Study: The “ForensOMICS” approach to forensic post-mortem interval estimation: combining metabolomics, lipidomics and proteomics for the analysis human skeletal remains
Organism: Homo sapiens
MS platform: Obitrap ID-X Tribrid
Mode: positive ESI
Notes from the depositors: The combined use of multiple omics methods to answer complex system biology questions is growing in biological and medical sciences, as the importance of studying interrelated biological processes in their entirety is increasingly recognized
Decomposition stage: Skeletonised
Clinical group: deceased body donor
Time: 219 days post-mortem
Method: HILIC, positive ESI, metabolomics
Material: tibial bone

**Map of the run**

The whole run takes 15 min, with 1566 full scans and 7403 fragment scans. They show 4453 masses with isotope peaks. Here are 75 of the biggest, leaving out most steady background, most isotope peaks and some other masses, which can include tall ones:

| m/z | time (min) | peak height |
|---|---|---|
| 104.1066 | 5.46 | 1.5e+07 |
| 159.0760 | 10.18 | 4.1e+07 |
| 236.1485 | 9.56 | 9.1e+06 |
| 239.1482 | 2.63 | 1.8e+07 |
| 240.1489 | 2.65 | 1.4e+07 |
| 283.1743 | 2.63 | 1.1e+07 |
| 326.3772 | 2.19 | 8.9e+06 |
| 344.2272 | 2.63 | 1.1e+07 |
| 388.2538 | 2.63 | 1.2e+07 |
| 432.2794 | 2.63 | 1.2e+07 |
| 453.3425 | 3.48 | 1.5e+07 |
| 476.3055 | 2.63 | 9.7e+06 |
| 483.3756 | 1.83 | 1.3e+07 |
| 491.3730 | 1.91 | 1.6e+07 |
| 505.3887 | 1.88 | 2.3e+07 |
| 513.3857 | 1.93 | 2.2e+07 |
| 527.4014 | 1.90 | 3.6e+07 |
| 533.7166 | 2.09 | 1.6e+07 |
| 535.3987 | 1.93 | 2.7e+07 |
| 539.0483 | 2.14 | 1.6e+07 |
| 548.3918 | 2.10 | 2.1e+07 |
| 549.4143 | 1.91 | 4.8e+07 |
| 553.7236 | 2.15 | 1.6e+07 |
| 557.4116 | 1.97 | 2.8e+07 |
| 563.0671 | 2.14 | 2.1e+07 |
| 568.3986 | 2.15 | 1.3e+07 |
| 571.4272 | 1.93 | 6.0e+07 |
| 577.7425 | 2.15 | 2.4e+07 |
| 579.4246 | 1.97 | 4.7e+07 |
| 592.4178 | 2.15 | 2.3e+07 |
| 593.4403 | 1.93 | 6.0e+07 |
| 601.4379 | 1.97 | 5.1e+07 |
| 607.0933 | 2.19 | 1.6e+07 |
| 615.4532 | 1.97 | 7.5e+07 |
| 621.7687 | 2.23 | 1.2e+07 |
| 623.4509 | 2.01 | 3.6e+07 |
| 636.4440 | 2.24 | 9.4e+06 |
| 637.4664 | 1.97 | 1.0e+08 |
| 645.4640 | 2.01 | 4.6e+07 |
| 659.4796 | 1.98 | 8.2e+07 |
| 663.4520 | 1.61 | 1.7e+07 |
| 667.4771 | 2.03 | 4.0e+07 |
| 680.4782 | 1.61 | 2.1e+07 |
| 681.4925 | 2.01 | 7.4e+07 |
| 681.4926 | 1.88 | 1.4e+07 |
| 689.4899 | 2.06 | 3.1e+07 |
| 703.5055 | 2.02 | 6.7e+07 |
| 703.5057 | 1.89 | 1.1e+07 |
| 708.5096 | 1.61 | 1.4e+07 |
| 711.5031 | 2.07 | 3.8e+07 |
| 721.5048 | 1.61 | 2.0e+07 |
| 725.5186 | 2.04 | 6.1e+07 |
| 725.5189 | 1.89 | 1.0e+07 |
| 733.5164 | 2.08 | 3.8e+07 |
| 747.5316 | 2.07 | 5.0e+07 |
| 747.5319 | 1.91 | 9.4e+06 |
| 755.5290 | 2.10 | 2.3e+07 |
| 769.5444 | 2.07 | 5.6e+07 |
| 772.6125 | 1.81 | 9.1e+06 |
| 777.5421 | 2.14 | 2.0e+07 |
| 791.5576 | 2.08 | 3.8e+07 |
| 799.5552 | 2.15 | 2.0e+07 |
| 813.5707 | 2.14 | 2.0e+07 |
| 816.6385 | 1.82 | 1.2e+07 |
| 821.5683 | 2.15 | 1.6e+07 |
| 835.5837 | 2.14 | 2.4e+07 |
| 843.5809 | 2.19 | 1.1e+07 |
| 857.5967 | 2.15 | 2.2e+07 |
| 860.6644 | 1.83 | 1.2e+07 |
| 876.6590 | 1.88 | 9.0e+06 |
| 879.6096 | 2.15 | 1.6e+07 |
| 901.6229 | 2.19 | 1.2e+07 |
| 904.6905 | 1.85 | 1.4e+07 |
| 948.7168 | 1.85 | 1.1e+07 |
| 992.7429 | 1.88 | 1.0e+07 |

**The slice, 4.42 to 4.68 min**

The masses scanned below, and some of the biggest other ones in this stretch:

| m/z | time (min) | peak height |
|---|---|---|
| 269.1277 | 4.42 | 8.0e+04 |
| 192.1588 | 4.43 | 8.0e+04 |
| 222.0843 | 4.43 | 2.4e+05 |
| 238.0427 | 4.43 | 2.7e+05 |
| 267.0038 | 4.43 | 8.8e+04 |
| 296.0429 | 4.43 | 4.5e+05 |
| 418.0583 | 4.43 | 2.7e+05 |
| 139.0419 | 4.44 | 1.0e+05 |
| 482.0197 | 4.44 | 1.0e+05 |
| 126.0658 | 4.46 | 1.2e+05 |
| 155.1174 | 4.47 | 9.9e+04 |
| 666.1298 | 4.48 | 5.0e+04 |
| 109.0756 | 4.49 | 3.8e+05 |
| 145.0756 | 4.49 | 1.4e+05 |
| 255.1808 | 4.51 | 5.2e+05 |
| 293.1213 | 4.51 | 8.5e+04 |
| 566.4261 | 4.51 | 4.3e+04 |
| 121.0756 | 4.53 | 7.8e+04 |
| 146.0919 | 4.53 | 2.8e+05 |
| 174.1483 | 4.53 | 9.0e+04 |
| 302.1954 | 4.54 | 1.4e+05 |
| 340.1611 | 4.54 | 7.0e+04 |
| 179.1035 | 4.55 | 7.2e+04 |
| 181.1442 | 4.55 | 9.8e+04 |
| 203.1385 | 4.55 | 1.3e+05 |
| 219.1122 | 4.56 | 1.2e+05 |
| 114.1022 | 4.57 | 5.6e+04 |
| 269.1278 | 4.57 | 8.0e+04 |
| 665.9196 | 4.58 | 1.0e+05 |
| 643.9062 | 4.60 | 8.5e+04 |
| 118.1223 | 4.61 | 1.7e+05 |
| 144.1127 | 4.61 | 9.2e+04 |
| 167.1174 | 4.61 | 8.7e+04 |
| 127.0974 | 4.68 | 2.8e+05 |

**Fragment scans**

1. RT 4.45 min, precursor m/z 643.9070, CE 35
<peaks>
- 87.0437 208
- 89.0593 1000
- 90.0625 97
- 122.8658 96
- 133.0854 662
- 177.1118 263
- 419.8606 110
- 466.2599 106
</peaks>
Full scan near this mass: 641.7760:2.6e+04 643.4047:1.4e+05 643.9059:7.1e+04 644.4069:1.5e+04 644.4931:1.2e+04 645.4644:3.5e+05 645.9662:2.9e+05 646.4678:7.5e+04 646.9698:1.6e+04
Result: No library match. No confident formula. The spectrum may be mixed.

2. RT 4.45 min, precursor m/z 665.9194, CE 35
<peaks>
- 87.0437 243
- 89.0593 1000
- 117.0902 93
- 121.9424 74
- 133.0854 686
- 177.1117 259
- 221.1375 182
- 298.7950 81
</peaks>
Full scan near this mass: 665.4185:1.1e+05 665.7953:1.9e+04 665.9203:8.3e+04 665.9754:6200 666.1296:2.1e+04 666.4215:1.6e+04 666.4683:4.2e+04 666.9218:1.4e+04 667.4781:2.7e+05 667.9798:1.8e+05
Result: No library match. No confident formula. The spectrum may be mixed.

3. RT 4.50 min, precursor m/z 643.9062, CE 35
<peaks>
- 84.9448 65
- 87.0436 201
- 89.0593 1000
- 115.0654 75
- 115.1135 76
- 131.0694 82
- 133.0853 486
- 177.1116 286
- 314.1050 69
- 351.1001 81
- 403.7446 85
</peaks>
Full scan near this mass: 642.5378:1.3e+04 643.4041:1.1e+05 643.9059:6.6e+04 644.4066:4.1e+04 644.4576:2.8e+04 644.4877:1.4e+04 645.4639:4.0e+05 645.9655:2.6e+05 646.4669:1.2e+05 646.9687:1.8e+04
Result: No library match. No confident formula. The spectrum may be mixed.

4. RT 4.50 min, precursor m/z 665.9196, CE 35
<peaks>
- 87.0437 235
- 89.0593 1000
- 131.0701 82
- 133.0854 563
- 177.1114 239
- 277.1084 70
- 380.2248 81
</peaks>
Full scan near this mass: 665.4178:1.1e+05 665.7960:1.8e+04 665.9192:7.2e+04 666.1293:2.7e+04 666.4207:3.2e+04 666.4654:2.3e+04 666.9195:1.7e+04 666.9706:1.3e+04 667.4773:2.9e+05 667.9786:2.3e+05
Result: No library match. No confident formula. The spectrum may be mixed.

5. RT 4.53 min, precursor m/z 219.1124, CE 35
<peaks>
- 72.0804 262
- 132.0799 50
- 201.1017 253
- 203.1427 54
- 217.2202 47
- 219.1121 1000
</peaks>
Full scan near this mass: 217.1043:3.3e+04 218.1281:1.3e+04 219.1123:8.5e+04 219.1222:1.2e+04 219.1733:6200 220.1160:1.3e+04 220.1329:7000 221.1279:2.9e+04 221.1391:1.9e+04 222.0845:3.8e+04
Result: The ion is C12H15N2O2+. Estimated probability 0.99.
Assigned peaks: 72.0804 C4H10N+; 132.0799 C9H10N+; 201.1017 C12H13N2O+; 219.1121 C12H15N2O2+ (precursor)
Chance of each structure for C12H14N2O2 [M+H]+: 2-amino-1-(1,3-benzoxazol-2-yl)-2-methylbutan-1-one, CCC(C)(N)C(=O)c1nc2ccccc2o1: 15%; Cc1nc(C(O)c2ccccc2)n(O)c1C: 8%; other: 77%

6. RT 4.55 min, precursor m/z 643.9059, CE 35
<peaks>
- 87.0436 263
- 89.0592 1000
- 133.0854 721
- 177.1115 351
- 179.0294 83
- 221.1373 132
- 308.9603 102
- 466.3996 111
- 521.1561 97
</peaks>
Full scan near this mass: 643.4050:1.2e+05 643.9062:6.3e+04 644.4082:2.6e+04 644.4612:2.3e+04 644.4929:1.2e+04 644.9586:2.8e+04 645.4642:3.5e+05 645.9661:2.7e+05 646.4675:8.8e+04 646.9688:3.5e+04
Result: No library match. No confident formula. The spectrum may be mixed.

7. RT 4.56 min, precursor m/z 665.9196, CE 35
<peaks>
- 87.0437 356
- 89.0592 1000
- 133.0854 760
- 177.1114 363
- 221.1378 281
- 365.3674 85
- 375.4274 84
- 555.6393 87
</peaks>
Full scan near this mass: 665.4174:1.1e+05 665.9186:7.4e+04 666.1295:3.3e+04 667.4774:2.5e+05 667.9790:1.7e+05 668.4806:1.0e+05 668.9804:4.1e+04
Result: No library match. No confident formula. The spectrum may be mixed.

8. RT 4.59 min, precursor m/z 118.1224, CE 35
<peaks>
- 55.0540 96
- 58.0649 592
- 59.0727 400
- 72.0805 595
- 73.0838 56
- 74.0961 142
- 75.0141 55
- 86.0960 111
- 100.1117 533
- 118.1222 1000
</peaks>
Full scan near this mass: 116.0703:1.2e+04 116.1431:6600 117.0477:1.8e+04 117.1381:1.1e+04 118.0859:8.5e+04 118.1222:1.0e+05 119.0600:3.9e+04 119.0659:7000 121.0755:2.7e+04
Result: [M+H]+ of C6H15NO, probably N,N-Diethylethanolamine, CCN(CC)CCO. Estimated probability 0.79. Likely class: Organonitrogen compounds.
Assigned peaks: 55.0540 C4H7+; 58.0649 C3H8N+; 72.0805 C4H10N+; 74.0961 C4H12N+; 86.0960 C5H12N+; 100.1117 C6H14N+; 118.1222 C6H16NO+ (precursor)
Chance of each structure for C6H15NO [M+H]+: N,N-Diethylethanolamine, CCN(CC)CCO: 79%; other: 21%

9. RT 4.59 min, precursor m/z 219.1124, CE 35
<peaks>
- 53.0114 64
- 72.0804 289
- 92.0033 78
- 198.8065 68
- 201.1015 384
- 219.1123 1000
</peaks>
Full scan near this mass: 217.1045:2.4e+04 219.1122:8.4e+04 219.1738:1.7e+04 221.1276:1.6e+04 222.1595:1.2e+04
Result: C12H15N2O2+; most likely C12H14N2O2 as [M+H]+. No structure assigned. Estimated probability 0.72.
Assigned peaks: 72.0804 C4H10N+; 201.1015 C12H13N2O+; 219.1123 C12H15N2O2+ (precursor)
Chance of each structure for C12H14N2O2 [M+H]+: Cc1nc(C(O)c2ccccc2)n(O)c1C: 10%; other: 90%

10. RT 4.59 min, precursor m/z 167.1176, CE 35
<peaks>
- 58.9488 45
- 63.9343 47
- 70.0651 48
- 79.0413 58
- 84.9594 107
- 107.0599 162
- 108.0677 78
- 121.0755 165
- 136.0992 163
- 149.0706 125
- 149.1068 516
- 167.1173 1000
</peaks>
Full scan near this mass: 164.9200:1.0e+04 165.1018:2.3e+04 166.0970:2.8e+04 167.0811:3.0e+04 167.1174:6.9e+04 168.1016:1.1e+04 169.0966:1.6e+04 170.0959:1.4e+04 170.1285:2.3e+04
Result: C9H15N2O+; most likely C9H14N2O as [M+H]+. No structure assigned. Estimated probability 0.87.
Assigned peaks: 70.0651 C4H8N+; 79.0413 C5H5N+•; 107.0599 C6H7N2+; 108.0677 C6H8N2+•; 121.0755 C7H9N2+; 136.0992 C8H12N2+•; 149.1068 C9H13N2+; 167.1173 C9H15N2O+ (precursor)
Chance of each structure for C9H14N2O [M+H]+: 2-(5,6,7,8-tetrahydroimidazo[1,2-a]pyridin-2-yl)ethanol, OCCc1cn2c(n1)CCCC2: 14%; other: 86%

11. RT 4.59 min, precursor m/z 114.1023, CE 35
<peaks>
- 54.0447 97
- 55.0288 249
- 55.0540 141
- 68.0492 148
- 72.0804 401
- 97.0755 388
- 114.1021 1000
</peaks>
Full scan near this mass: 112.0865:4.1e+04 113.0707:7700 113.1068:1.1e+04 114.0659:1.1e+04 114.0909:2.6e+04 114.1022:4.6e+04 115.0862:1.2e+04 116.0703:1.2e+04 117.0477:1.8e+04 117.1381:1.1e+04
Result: C5H12N3+; most likely C5H11N3 as [M+H]+. No structure assigned. Estimated probability 0.95.
Assigned peaks: 55.0288 C2H3N2+; 55.0540 C4H7+; 68.0492 C4H6N+; 72.0804 C4H10N+; 97.0755 C5H9N2+; 114.1021 C5H12N3+ (precursor)
Chance of each structure for C5H11N3 [M+H]+: 2-but-3-enylguanidine, C=CCCN=C(N)N: 5%; pyrrolidine-1-carboximidamide, N=C(N)N1CCCC1: 5%; 4,5,6,7-tetrahydro-1H-1,3-diazepin-2-amine, NC1=NCCCCN1: 3%; other: 87%

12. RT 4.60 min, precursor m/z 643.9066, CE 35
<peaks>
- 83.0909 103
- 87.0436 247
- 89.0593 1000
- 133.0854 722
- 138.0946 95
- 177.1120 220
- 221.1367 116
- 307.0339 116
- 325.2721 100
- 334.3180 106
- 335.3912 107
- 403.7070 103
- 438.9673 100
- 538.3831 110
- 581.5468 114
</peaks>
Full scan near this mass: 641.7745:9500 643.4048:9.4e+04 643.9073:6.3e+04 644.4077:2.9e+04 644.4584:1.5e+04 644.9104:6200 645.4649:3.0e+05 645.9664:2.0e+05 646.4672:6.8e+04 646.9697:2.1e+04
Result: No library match. No confident formula. The spectrum may be mixed.

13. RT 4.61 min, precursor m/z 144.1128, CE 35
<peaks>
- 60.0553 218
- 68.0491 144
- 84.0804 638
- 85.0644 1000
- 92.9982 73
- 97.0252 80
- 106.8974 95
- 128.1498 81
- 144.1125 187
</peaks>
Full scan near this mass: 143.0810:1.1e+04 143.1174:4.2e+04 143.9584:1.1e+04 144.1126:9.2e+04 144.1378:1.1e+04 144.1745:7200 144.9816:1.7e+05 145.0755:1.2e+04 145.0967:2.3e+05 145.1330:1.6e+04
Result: C6H14N3O+; most likely C6H13N3O as [M+H]+. No structure assigned. Estimated probability 0.97.
Assigned peaks: 68.0491 C4H6N+; 84.0804 C5H10N+; 85.0644 C5H9O+; 144.1125 C6H14N3O+ (precursor)
Chance of each structure for C6H13N3O [M+H]+: 2-(4-oxopentyl)guanidine, CC(=O)CCCN=C(N)N: 28%; other: 72%

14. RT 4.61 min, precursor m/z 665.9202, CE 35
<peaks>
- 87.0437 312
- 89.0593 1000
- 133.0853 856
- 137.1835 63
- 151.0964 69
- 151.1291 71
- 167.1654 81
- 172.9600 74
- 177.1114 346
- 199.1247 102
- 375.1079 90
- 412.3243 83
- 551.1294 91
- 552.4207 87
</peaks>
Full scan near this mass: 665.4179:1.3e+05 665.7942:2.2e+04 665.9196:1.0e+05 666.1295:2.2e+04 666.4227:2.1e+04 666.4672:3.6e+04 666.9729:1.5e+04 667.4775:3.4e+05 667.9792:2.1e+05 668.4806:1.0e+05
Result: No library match. No confident formula. The spectrum may be mixed.

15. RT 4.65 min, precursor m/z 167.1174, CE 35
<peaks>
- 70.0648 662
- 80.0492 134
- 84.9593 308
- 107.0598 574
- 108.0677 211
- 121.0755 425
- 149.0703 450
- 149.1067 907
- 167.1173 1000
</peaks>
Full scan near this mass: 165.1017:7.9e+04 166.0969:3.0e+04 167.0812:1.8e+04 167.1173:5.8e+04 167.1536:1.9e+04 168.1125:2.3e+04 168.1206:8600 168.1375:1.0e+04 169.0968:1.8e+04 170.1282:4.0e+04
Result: The ion is C9H15N2O+. Estimated probability 0.96.
Assigned peaks: 70.0648 C4H8N+; 80.0492 C5H6N+; 107.0598 C6H7N2+; 108.0677 C6H8N2+•; 121.0755 C7H9N2+; 149.1067 C9H13N2+; 167.1173 C9H15N2O+ (precursor)
Chance of each structure for C9H14N2O [M+H]+: 3-(pyridin-4-ylmethylamino)propan-1-ol, OCCCNCc1ccncc1: 16%; 5-pyrazin-2-ylpentan-1-ol, OCCCCCc1cnccn1: 6%; other: 78%

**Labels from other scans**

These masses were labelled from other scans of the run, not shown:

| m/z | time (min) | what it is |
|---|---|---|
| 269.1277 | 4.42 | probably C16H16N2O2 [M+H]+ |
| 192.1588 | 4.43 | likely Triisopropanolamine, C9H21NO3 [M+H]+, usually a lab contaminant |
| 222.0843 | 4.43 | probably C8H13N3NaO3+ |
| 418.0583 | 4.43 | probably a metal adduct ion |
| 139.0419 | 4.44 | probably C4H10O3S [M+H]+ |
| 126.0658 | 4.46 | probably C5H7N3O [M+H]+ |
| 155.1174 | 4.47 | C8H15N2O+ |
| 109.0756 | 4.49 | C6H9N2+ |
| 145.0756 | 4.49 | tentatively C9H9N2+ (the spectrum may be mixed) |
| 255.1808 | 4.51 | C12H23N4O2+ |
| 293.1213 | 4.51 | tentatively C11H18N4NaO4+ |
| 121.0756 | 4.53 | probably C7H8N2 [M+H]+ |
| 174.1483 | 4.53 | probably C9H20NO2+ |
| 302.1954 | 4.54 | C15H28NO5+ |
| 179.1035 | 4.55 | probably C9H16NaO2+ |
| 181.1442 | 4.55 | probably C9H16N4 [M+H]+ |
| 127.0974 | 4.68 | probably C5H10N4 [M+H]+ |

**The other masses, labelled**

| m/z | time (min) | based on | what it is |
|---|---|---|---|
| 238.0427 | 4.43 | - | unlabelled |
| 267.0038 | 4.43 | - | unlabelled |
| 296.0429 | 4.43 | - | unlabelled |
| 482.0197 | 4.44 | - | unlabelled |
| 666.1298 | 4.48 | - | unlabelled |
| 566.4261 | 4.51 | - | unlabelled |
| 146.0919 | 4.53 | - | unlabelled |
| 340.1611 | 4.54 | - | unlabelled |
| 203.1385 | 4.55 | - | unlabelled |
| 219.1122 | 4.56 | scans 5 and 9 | probably C12H14N2O2 [M+H]+ |
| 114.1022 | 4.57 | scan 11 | probably C5H11N3 [M+H]+ |
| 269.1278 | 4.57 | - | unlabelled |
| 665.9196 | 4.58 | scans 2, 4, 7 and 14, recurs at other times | unlabelled (perhaps background, or a peak's tail) |
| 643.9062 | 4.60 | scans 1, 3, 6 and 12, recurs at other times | unlabelled (perhaps background, or a peak's tail) |
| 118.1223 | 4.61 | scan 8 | likely N,N-Diethylethanolamine, C6H15NO [M+H]+, usually a lab contaminant |
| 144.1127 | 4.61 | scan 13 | probably C6H13N3O [M+H]+ |
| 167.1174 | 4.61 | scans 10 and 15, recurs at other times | probably C9H14N2O [M+H]+ (perhaps background, or a peak's tail) |